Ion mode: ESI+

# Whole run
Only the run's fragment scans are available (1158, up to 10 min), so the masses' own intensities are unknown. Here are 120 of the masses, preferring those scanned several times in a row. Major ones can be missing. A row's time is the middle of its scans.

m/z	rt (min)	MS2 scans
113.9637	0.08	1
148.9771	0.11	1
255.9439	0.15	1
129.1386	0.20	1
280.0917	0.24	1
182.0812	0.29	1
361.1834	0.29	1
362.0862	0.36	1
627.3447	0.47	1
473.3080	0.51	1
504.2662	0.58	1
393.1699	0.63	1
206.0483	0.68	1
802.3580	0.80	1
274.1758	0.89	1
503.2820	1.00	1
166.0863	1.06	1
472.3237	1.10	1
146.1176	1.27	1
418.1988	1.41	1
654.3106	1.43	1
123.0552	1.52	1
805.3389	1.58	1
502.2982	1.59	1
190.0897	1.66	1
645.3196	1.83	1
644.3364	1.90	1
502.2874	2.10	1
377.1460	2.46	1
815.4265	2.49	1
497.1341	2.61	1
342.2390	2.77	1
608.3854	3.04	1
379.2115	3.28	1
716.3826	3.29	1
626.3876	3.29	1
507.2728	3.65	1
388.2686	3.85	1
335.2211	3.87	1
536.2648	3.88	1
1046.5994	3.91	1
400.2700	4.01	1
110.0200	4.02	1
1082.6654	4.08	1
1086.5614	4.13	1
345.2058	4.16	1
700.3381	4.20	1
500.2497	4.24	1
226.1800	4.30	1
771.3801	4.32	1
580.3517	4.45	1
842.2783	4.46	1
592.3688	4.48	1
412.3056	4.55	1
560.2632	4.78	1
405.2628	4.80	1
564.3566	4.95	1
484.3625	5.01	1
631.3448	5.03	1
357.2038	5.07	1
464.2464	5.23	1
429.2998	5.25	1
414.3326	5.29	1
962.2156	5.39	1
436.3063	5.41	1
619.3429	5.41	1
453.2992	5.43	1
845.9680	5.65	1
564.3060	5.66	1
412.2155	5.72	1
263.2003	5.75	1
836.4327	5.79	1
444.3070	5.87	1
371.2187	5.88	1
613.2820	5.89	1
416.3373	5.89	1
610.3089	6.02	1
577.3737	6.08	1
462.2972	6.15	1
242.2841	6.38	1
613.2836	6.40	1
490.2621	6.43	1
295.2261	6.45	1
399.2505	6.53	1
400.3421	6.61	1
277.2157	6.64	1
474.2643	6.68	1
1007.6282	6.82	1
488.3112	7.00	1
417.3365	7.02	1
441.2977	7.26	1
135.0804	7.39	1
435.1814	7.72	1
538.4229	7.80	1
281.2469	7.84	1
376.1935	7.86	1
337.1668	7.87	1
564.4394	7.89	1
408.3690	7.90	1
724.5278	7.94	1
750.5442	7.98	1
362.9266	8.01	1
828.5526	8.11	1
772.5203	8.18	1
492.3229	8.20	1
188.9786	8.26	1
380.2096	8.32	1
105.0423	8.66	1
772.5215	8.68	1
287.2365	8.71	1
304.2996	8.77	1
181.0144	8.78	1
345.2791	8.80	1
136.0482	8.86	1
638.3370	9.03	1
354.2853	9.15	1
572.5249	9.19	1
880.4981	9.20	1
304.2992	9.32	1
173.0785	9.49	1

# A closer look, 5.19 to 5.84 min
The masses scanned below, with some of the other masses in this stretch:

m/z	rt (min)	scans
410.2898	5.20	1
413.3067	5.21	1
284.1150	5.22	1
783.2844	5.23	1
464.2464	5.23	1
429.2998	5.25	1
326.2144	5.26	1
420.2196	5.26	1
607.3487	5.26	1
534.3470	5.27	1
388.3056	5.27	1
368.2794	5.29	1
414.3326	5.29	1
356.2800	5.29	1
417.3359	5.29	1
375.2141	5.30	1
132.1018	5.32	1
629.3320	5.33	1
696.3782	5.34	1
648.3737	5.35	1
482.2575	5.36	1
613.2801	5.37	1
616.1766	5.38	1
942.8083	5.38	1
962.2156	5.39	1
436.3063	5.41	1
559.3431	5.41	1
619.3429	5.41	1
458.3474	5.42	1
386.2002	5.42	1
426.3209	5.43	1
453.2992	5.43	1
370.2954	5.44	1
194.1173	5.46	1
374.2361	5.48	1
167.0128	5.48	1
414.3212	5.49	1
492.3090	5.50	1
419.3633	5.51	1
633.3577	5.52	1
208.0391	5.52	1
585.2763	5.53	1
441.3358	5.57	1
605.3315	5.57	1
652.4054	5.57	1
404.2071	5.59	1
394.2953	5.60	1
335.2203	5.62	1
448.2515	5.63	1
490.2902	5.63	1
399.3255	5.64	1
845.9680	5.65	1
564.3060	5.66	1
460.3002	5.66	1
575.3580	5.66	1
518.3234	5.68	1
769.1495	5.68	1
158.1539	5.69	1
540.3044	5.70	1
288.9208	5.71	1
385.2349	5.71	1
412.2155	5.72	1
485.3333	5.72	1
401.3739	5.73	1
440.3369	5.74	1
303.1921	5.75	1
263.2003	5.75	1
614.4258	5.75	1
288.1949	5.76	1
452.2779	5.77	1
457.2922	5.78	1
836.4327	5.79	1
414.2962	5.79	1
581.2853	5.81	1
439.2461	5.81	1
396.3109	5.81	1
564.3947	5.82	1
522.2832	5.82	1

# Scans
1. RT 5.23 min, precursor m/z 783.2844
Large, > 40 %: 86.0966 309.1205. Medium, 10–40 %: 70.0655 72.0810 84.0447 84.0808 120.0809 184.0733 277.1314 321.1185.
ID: [M+Na]+ of C39H44N4O12; a weak lead is Bilirubin glucuronide, C=CC1=C(C)C(=Cc2[nH]c(Cc3[nH]c(C=C4NC(=O)C(C)=C4C=C)c(C)c3CCC(=O)O)c(CCC(=O)OC3OC(C(=O)O)C(O)C(O)C3O)c2C)NC1=O or something close to it. Class: Tetrapyrroles and derivatives. Another ion of the same compound would help confirm this.
Assigned peaks:
- 277.1314: C16H18N2NaO+
- 120.0809: C8H10N+
- 86.0966: C5H12N+
- 84.0808: C5H10N+
- 84.0447: C4H6NO+
- 72.0810: C4H10N+
- 70.0655: C4H8N+

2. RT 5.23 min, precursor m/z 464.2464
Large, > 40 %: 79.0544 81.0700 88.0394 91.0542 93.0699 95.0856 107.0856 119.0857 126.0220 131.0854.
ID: Best ion formula, uncertain: C25H38NO5S+.
Assigned peaks:
- 131.0854: C10H11+
- 126.0220: C2H8NO3S+
- 119.0857: C9H11+
- 107.0856: C8H11+
- 95.0856: C7H11+
- 93.0699: C7H9+
- 91.0542: C7H7+
- 88.0394: C3H6NO2+
- 81.0700: C6H9+
- 79.0544: C6H7+

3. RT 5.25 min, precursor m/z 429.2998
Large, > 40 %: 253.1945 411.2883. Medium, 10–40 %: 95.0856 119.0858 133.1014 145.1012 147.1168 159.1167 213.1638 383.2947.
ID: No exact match. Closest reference: Anhydroscymnol, CC(CCC1OCC1CO)C1CCC2C3C(O)CC4CC(O)CCC4(C)C3CC(O)C12C ([M+H-2H2O]+ 415.3207), shifted by +13.9793 (+O -H2). Ion formula C27H41O4+. Treat the relationship as a lead only.
Assigned peaks:
- 411.2883: C27H39O3+
- 253.1945: C19H25+
- 213.1638: C16H21+
- 159.1167: C12H15+
- 147.1168: C11H15+
- 145.1012: C11H13+
- 133.1014: C10H13+
- 119.0858: C9H11+

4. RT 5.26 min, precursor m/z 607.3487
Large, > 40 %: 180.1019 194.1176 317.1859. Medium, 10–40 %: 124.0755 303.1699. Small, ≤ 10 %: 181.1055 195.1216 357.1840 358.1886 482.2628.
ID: Ion C34H47N4O6+, likely [M+H]+ of C34H46N4O6; structure open.
Assigned peaks:
- 357.1840: C25H25O2+
- 317.1859: C18H25N2O3+
- 303.1699: C17H23N2O3+
- 194.1176: C11H16NO2+
- 180.1019: C10H14NO2+
- 124.0755: C7H10NO+

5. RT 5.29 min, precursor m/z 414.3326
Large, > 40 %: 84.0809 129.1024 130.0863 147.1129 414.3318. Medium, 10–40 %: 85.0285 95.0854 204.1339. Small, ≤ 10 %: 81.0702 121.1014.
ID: Ion C22H44N3O4+, likely [M+H]+ of C22H43N3O4; structure open. Class: Carboxylic acids and derivatives. A better scan would help confirm this.
Assigned peaks:
- 414.3318: precursor
- 204.1339: C8H18N3O3+
- 147.1129: C6H15N2O2+
- 130.0863: C6H12NO2+
- 129.1024: C6H13N2O+
- 121.1014: C9H13+
- 95.0854: C7H11+
- 85.0285: C4H5O2+
- 84.0809: C5H10N+
- 81.0702: C6H9+
Ranked candidates for C22H43N3O4 [M+H]+:
- CCCCCCCCCCCCCC(=O)NCC(=O)NC(CCCCN)C(=O)O (in silico): 19%
- other: 81%

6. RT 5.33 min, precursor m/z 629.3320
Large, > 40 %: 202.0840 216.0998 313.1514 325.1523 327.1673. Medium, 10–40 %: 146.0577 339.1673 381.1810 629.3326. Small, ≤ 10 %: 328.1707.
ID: Comes out with scan 4, and together they fit one molecule, C34H46N4O6, as [M+H]+ there and [M+Na]+ here. So this ion is probably C34H46N4NaO6+.
Assigned peaks:
- 629.3326: precursor
- 216.0998: C11H15NNaO2+
- 202.0840: C10H13NNaO2+
- 146.0577: C7H9NNaO+
Ranked candidates for C34H46N4O6 [M+Na]+:
- CCC1=C(C)C(C(C)c2[nH]c(Cc3[nH]c(CC4NC(=O)C(C)=C4CC)c(C)c3CCC(=O)O)c(CCC(=O)O)c2C)NC1=O: 16%
- other: 84%

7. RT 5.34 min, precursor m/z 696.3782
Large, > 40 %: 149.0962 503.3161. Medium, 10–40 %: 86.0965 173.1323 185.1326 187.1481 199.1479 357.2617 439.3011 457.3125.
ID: Low-mass fragments fit 173.1323 C13H17+, 149.0962 C10H13O+, 86.0965 C5H12N+. Ranked ion formulas (unconfirmed): C36H58NO10S+ 0.08.

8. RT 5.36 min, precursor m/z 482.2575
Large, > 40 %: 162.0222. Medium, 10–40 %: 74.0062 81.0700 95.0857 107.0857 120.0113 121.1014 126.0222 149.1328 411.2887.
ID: Ranked ion formulas (unconfirmed): C25H40NO6S+ 0.60. If C25H40NO6S+: assigned ions: 162.0222 C5H8NO3S+, 149.1328 C11H17+, 126.0222 C2H8NO3S+, 121.1014 C9H13+, 120.0113 C3H6NO2S+, 107.0857 C8H11+, 95.0857 C7H11+, 81.0700 C6H9+, 74.0062 C2H4NS+.

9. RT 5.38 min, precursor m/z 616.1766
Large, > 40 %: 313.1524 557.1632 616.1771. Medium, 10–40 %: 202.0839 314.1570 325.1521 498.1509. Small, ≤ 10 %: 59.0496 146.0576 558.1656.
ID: Low-mass fragments fit 59.0496 C3H7O+. Ranked ion formulas (unconfirmed): C28H30N3O13+ 0.09.

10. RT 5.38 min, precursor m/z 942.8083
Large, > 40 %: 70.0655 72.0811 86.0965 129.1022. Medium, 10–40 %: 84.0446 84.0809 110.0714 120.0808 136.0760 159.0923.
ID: Low-mass fragments fit 159.0923 C10H11N2+, 136.0760 C8H10NO+, 129.1022 C6H13N2O+, 120.0808 C8H10N+, 110.0714 C5H8N3+, 86.0965 C5H12N+, 84.0809 C5H10N+, 84.0446 C4H6NO+, 72.0811 C4H10N+, 70.0655 C4H8N+.

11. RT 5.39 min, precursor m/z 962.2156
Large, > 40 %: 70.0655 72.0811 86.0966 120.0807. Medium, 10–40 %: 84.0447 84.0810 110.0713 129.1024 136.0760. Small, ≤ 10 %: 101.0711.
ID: Low-mass fragments fit 136.0760 C8H10NO+, 129.1024 C6H13N2O+, 120.0807 C8H10N+, 110.0713 C5H8N3+, 101.0711 C4H9N2O+, 86.0966 C5H12N+, 84.0810 C5H10N+, 84.0447 C4H6NO+, 72.0811 C4H10N+, 70.0655 C4H8N+.

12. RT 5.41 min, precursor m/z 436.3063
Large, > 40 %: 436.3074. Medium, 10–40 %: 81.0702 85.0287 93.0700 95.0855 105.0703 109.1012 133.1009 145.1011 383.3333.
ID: Level 3: CAR 18:4;O | C25H41NO5 | [M+H]+.
Assigned peaks:
- 436.3074: precursor
- 145.1011: C11H13+
- 133.1009: C10H13+
- 109.1012: C8H13+
- 105.0703: C8H9+
- 95.0855: C7H11+
- 93.0700: C7H9+
- 85.0287: C4H5O2+
- 81.0702: C6H9+

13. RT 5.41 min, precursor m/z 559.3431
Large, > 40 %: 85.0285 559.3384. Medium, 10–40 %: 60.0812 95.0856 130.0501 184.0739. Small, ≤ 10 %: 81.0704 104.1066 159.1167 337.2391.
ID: Low-mass fragments fit 159.1167 C12H15+, 130.0501 C5H8NO3+, 104.1066 C5H14NO+, 95.0856 C7H11+, 85.0285 C4H5O2+, 81.0704 C6H9+, 60.0812 C3H10N+.

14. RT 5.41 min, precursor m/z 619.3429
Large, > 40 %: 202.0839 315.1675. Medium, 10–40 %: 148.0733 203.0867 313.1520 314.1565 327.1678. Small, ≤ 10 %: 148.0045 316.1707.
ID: [M+Na]+ of C33H48N4O6, probably Stercobilinogen, CCC1C(=O)NC(Cc2[nH]c(Cc3[nH]c(CC4NC(=O)C(C)C4CC)c(C)c3CCC(=O)O)c(CCC(=O)O)c2C)C1C.
Assigned peaks:
- 202.0839: C10H13NNaO2+
- 148.0733: C7H11NNaO+
Ranked candidates for C33H48N4O6 [M+Na]+:
- Stercobilinogen, CCC1C(=O)NC(Cc2[nH]c(Cc3[nH]c(CC4NC(=O)C(C)C4CC)c(C)c3CCC(=O)O)c(CCC(=O)O)c2C)C1C: 76%
- other: 24%

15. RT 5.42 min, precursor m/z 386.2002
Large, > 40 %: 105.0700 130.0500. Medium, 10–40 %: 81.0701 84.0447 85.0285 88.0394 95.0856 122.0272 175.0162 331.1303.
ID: Ion C19H32NO5S+, likely [M+H]+ of C19H31NO5S; structure open. Class: Carboxylic acids and derivatives. A better scan would help confirm this.
Assigned peaks:
- 130.0500: C5H8NO3+
- 122.0272: C3H8NO2S+
- 105.0700: C8H9+
- 95.0856: C7H11+
- 88.0394: C3H6NO2+
- 85.0285: C4H5O2+
- 84.0447: C4H6NO+
- 81.0701: C6H9+

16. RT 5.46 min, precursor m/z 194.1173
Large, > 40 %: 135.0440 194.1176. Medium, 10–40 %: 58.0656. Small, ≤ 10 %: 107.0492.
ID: Tentatively (4-carboxyphenyl)methyl-trimethylazanium, C[N+](C)(C)Cc1ccc(C(=O)O)cc1 (C11H16NO2, [M]+).
Assigned peaks:
- 194.1176: precursor
- 135.0440: C8H7O2+
- 107.0492: C7H7O+
- 58.0656: C3H8N+
Ranked candidates for C11H16NO2 [M]+:
- (4-carboxyphenyl)methyl-trimethylazanium, C[N+](C)(C)Cc1ccc(C(=O)O)cc1: 58%
- (3-carboxyphenyl)methyl-trimethylazanium, C[N+](C)(C)Cc1cccc(C(=O)O)c1: 6%
- other: 36%

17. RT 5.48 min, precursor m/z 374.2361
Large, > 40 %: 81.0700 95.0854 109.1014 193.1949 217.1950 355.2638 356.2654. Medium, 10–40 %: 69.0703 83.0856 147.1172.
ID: Ion C19H36NO4S+, likely [M+H]+ of C19H35NO4S; structure open.
Assigned peaks:
- 217.1950: C16H25+
- 193.1949: C14H25+
- 147.1172: C11H15+
- 109.1014: C8H13+
- 95.0854: C7H11+
- 83.0856: C6H11+
- 81.0700: C6H9+
- 69.0703: C5H9+
Ranked candidates for C19H35NO4S [M+H]+:
- CCCCCCC=CCCCCCC(CC(=O)O)SCC(N)C(=O)O (in silico): 10%
- other: 90%

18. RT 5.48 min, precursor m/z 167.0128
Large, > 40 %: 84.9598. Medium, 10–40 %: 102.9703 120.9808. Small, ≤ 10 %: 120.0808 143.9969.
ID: Reads as inorganic or metal-containing ion.

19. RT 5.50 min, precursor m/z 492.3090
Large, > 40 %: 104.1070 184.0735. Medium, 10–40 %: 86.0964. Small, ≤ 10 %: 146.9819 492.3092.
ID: Tentatively the lipid LPC 16:2 (C24H46NO7P, [M+H]+).
Assigned peaks:
- 492.3092: precursor
- 184.0735: C5H15NO4P+
- 104.1070: C5H14NO+
- 86.0964: C5H12N+

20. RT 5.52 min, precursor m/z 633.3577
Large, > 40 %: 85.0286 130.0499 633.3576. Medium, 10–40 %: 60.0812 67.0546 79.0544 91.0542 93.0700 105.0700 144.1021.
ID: Low-mass fragments fit 144.1021 C7H14NO2+, 130.0499 C5H8NO3+, 105.0700 C8H9+, 93.0700 C7H9+, 91.0542 C7H7+, 85.0286 C4H5O2+, 79.0544 C6H7+, 67.0546 C5H7+, 60.0812 C3H10N+.

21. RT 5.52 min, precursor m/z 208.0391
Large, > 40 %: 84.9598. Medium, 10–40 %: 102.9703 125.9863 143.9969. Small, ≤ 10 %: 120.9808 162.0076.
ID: Likely calcium adduct ion: CaC7H10N3O2+.

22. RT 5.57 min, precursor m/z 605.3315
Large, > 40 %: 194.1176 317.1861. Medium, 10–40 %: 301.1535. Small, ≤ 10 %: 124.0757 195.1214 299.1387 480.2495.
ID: Ion C34H45N4O6+, likely [M+H]+ of C34H44N4O6; structure open. Class: Tetrapyrroles and derivatives.
Assigned peaks:
- 480.2495: C27H34N3O5+
- 317.1861: C18H25N2O3+
- 301.1535: C17H21N2O3+
- 299.1387: C17H19N2O3+
- 194.1176: C11H16NO2+
- 124.0757: C7H10NO+

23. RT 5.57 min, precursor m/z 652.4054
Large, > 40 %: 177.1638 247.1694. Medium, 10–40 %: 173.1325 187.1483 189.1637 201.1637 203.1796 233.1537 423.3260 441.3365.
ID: Ion C35H58NO10+, likely [M+NH4]+ of C35H54O10; structure open.
Assigned peaks:
- 441.3365: C29H45O3+
- 423.3260: C29H43O2+
- 247.1694: C16H23O2+
- 233.1537: C15H21O2+
- 203.1796: C15H23+
- 201.1637: C15H21+
- 189.1637: C14H21+
- 187.1483: C14H19+
- 177.1638: C13H21+
- 173.1325: C13H17+

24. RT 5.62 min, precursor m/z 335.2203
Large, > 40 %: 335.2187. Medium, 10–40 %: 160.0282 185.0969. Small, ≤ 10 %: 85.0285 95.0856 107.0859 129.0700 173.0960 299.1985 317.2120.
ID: Mass differences fit 2 H2O to 299.1985. Low-mass fragments fit 129.0700 C10H9+, 107.0859 C8H11+, 95.0856 C7H11+, 85.0285 C4H5O2+.

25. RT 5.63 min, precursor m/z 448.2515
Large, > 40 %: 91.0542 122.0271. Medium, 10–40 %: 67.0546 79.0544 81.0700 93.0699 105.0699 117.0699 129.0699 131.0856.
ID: Best ion formula, uncertain: C25H38NO4S+.
Assigned peaks:
- 131.0856: C10H11+
- 129.0699: C10H9+
- 122.0271: C3H8NO2S+
- 117.0699: C9H9+
- 105.0699: C8H9+
- 93.0699: C7H9+
- 91.0542: C7H7+
- 81.0700: C6H9+
- 79.0544: C6H7+
- 67.0546: C5H7+

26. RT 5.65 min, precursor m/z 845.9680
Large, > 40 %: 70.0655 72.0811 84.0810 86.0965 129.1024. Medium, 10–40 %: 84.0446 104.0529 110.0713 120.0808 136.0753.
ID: Low-mass fragments fit 129.1024 C6H13N2O+, 120.0808 C8H10N+, 110.0713 C5H8N3+, 86.0965 C5H12N+, 84.0810 C5H10N+, 84.0446 C4H6NO+, 72.0811 C4H10N+, 70.0655 C4H8N+.

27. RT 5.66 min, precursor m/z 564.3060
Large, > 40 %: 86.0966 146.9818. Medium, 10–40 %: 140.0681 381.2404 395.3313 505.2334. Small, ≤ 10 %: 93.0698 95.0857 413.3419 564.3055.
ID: Probably LPC 20:5, C28H48NO7P, as [M+Na]+.
Assigned peaks:
- 564.3055: precursor
- 505.2334: C25H39NaO7P+
- 146.9818: C2H5NaO4P+
- 140.0681: C5H11NNaO2+
- 95.0857: C7H11+
- 93.0698: C7H9+
- 86.0966: C5H12N+

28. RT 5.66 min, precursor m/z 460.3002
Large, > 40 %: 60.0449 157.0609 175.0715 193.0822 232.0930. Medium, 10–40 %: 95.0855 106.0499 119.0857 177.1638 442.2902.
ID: [M+H]+ of C22H41N3O7; a weak lead is CCCCCCCCCCCCCC(=O)NCC(=O)NC(CO)C(=O)NC(CO)C(=O)O or something close to it.
Assigned peaks:
- 442.2902: C22H40N3O6+
- 232.0930: C8H14N3O5+
- 193.0822: C6H13N2O5+
- 177.1638: C13H21+
- 175.0715: C6H11N2O4+
- 157.0609: C6H9N2O3+
- 119.0857: C9H11+
- 106.0499: C3H8NO3+
- 95.0855: C7H11+
- 60.0449: C2H6NO+

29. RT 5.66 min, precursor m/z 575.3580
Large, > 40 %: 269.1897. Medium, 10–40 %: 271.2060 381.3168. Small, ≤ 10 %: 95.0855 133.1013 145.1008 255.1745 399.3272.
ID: Best ion formula, uncertain: C33H51O8+. Class: Steroids and steroid derivatives.
Assigned peaks:
- 399.3272: C27H43O2+
- 381.3168: C27H41O+
- 271.2060: C19H27O+
- 269.1897: C19H25O+
- 255.1745: C18H23O+
- 145.1008: C11H13+
- 133.1013: C10H13+
- 95.0855: C7H11+

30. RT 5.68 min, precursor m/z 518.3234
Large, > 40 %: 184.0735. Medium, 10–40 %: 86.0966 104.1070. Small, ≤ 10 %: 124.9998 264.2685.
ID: Level 3: LPC 18:3 | C26H48NO7P | [M+H]+.
Assigned peaks:
- 264.2685: C18H34N+
- 184.0735: C5H15NO4P+
- 124.9998: C2H6O4P+
- 104.1070: C5H14NO+
- 86.0966: C5H12N+

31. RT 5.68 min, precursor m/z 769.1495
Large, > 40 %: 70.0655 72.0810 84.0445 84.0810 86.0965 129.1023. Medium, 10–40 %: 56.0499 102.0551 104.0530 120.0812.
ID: Low-mass fragments fit 129.1023 C6H13N2O+, 120.0812 C8H10N+, 102.0551 C4H8NO2+, 86.0965 C5H12N+, 84.0810 C5H10N+, 84.0445 C4H6NO+, 72.0810 C4H10N+, 70.0655 C4H8N+, 56.0499 C3H6N+.

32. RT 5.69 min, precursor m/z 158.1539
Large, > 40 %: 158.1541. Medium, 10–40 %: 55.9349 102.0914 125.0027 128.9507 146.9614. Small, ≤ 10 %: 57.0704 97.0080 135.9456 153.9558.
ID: Ion C9H20NO+, likely [M+H]+ of C9H19NO; structure open.

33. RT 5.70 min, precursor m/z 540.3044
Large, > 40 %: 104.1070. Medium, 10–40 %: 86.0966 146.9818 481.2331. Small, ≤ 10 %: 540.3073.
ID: Comes out with scan 30, and together they fit one molecule, C26H48NO7P, as [M+H]+ there and [M+Na]+ here. The ion is then C26H48NNaO7P+.
Assigned peaks:
- 540.3073: precursor
- 481.2331: C23H39NaO7P+
- 146.9818: C2H5NaO4P+
- 104.1070: C5H14NO+
- 86.0966: C5H12N+

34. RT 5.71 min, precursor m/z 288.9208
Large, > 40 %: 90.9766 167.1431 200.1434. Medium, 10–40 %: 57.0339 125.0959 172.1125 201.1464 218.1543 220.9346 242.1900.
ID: Low-mass fragments fit 57.0339 C3H5O+.

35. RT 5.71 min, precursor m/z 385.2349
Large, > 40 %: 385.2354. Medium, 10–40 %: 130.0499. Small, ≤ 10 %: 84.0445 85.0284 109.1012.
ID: Best ion formula, uncertain: C22H34NaO4+. A better scan would help confirm this.

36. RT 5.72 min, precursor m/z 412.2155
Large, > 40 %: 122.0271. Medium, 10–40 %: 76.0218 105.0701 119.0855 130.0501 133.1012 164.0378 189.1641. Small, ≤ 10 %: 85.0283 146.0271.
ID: Ion C21H34NO5S+, likely [M+H]+ of C21H33NO5S; structure open. Class: Carboxylic acids and derivatives.
Assigned peaks:
- 189.1641: C14H21+
- 164.0378: C5H10NO3S+
- 146.0271: C5H8NO2S+
- 133.1012: C10H13+
- 130.0501: C5H8NO3+
- 122.0271: C3H8NO2S+
- 119.0855: C9H11+
- 105.0701: C8H9+
- 85.0283: C4H5O2+
- 76.0218: C2H6NS+
Ranked candidates for C21H33NO5S [M+H]+:
- CCCCCCCC=CC=CC=CC(CC(=O)O)SCC(NC(C)=O)C(=O)O (in silico): 14%
- CCCCCC=CC=CC=CC(CCCC(=O)O)SCC(NC(C)=O)C(=O)O (in silico): 3%
- other: 83%

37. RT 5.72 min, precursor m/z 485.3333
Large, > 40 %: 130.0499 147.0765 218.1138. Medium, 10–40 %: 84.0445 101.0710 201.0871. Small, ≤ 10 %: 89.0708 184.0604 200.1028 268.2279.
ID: Ion C24H45N4O6+, likely [M+H]+ of C24H44N4O6; structure open. Class: Carboxylic acids and derivatives.
Assigned peaks:
- 268.2279: C16H30NO2+
- 218.1138: C8H16N3O4+
- 201.0871: C8H13N2O4+
- 200.1028: C8H14N3O3+
- 184.0604: C8H10NO4+
- 147.0765: C5H11N2O3+
- 130.0499: C5H8NO3+
- 101.0710: C4H9N2O+
- 89.0708: C3H9N2O+
- 84.0445: C4H6NO+
Ranked candidates for C24H44N4O6 [M+H]+:
- CCCCCCCCCCCCCC(=O)NCC(=O)NC(C)C(=O)NC(CCC(N)=O)C(=O)O: 49%
- other: 51%

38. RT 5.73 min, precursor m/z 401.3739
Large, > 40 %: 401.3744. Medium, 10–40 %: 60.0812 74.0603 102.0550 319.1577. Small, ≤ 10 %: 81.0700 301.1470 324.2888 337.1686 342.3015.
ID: Best ion formula, uncertain: C23H49N2O3+. A better scan would help confirm this.
Assigned peaks:
- 401.3744: precursor
- 342.3015: C20H40NO3+
- 324.2888: C20H38NO2+
- 102.0550: C4H8NO2+
- 81.0700: C6H9+
- 74.0603: C3H8NO+
- 60.0812: C3H10N+

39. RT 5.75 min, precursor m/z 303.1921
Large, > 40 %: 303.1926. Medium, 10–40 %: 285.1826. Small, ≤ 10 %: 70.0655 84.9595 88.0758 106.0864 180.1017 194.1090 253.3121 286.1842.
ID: Mass differences fit H2O to 285.1826. Low-mass fragments fit 106.0864 C4H12NO2+, 88.0758 C4H10NO+, 70.0655 C4H8N+.

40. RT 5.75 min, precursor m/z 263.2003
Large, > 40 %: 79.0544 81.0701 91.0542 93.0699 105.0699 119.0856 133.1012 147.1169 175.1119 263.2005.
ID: Tentatively the lipid FA 17:3;O (C17H28O3, [M+H-H2O]+).
Assigned peaks:
- 263.2005: precursor
- 175.1119: C12H15O+
- 147.1169: C11H15+
- 133.1012: C10H13+
- 119.0856: C9H11+
- 105.0699: C8H9+
- 93.0699: C7H9+
- 91.0542: C7H7+
- 81.0701: C6H9+
- 79.0544: C6H7+

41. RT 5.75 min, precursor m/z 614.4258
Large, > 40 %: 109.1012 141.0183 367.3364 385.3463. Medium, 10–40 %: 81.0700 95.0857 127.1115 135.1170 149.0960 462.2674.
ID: Composition C33H60NO9+; not identified further.
Assigned peaks:
- 385.3463: C27H45O+
- 149.0960: C10H13O+
- 141.0183: C6H5O4+
- 135.1170: C10H15+
- 127.1115: C8H15O+
- 109.1012: C8H13+
- 95.0857: C7H11+
- 81.0700: C6H9+

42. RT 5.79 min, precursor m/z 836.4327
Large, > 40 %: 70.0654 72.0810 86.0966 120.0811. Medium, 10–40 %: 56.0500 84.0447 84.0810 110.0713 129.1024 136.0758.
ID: Low-mass fragments fit 136.0758 C8H10NO+, 129.1024 C6H13N2O+, 120.0811 C8H10N+, 110.0713 C5H8N3+, 86.0966 C5H12N+, 84.0810 C5H10N+, 84.0447 C4H6NO+, 72.0810 C4H10N+, 70.0654 C4H8N+, 56.0500 C3H6N+.

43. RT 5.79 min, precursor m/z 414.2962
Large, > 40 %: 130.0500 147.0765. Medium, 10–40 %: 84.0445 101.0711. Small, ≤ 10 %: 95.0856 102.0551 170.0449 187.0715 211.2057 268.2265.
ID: Ion C21H40N3O5+, likely [M+H]+ of C21H39N3O5; structure open. Class: Carboxylic acids and derivatives.
Assigned peaks:
- 268.2265: C16H30NO2+
- 211.2057: C14H27O+
- 187.0715: C7H11N2O4+
- 170.0449: C7H8NO4+
- 147.0765: C5H11N2O3+
- 130.0500: C5H8NO3+
- 102.0551: C4H8NO2+
- 101.0711: C4H9N2O+
- 95.0856: C7H11+
- 84.0445: C4H6NO+
Ranked candidates for C21H39N3O5 [M+H]+:
- CCCCCCCCCCCCCC(=O)NC(CCC(N)=O)C(=O)NCC(=O)O (in silico): 9%
- CCCCCCCCCCCCCC(=O)NCC(=O)NC(CCC(N)=O)C(=O)O (in silico): 8%
- other: 83%

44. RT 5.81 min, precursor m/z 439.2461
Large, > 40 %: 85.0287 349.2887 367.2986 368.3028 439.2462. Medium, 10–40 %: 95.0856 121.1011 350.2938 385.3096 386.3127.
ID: Low-mass fragments fit 121.1011 C9H13+, 95.0856 C7H11+, 85.0287 C4H5O2+.

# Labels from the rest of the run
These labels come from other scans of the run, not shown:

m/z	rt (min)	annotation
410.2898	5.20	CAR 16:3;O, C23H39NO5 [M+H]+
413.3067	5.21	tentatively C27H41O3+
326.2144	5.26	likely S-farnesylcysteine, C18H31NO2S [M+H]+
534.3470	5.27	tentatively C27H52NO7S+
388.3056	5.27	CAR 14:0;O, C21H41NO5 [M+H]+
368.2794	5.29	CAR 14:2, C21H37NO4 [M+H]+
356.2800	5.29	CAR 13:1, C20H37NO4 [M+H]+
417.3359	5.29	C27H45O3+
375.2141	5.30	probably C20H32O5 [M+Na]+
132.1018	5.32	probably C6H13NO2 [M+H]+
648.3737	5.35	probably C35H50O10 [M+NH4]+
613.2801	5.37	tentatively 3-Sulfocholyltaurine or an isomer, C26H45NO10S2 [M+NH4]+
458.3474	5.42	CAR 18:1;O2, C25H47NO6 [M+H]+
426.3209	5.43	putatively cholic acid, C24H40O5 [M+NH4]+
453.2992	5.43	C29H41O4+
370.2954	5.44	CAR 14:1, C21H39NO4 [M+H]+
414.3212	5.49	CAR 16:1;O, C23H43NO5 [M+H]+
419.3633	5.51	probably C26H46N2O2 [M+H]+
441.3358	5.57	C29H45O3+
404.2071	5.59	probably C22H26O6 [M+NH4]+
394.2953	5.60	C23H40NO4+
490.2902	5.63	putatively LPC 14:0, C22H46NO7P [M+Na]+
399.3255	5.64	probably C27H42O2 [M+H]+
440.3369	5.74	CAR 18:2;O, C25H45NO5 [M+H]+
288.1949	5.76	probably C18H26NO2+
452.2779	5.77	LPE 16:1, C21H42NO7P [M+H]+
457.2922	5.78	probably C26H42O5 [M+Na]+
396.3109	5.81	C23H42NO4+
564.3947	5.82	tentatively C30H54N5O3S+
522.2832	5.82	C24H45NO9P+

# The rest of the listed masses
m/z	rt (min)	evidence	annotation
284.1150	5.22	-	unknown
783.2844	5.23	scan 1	tentatively Bilirubin glucuronide or an isomer, C39H44N4O12 [M+Na]+
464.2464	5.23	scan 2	tentatively C25H38NO5S+
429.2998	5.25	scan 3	C27H41O4+
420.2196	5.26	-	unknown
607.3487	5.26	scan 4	probably C34H46N4O6 [M+H]+
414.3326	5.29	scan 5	probably C22H43N3O4 [M+H]+
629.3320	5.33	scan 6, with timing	probably [M+Na]+ of the molecule that gives 607.3487 (C34H46N4O6)
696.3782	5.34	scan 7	unknown
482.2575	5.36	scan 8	unknown
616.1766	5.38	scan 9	unknown
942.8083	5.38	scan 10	unknown
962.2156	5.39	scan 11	unknown
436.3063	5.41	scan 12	CAR 18:4;O, C25H41NO5 [M+H]+
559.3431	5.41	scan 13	unknown
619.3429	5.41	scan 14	likely Stercobilinogen, C33H48N4O6 [M+Na]+
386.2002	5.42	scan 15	probably C19H31NO5S [M+H]+
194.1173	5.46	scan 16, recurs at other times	tentatively (4-carboxyphenyl)methyl-trimethylazanium, C11H16NO2 [M]+, usually a lab contaminant (perhaps background, or a peak's tail)
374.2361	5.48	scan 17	probably C19H35NO4S [M+H]+
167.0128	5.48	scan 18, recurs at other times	probably an inorganic or metal-containing ion (perhaps background, or a peak's tail)
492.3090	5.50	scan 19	tentatively LPC 16:2, C24H46NO7P [M+H]+
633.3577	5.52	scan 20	unknown
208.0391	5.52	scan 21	probably a calcium adduct ion
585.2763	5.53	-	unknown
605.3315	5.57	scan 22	probably C34H44N4O6 [M+H]+
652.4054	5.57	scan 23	probably C35H54O10 [M+NH4]+
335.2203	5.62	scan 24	unknown
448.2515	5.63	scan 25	tentatively C25H38NO4S+
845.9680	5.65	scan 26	unknown
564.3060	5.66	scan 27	likely LPC 20:5, C28H48NO7P [M+Na]+
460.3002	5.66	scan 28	tentatively CCCCCCCCCCCCCC(=O)NCC(=O)NC(CO)C(=O)NC(CO)C(=O)O or an isomer, C22H41N3O7 [M+H]+
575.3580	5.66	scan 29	tentatively C33H51O8+
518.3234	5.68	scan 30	LPC 18:3, C26H48NO7P [M+H]+
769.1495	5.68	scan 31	unknown
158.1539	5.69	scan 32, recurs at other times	probably C9H19NO [M+H]+ (perhaps background, or a peak's tail)
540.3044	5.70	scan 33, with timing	probably [M+Na]+ of the molecule that gives 518.3234 (LPC 18:3)
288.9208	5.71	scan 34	unknown
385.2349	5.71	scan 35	tentatively C22H34NaO4+
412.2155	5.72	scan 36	probably C21H33NO5S [M+H]+
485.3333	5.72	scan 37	probably C24H44N4O6 [M+H]+
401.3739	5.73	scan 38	tentatively C23H49N2O3+
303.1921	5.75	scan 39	unknown
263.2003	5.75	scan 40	tentatively FA 17:3;O, C17H28O3 [M+H-H2O]+
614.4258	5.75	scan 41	C33H60NO9+
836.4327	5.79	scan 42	unknown
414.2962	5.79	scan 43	probably C21H39N3O5 [M+H]+
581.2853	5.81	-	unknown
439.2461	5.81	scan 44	unknown

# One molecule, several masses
- At 5.26 min, 2 masses probably come from one molecule, C34H46N4O6: 607.3487 [M+H]+ and 629.3320 [M+Na]+.
- At 5.68 min, 2 masses probably come from one molecule, LPC 18:3 (C26H48NO7P): 518.3234 [M+H]+ and 540.3044 [M+Na]+.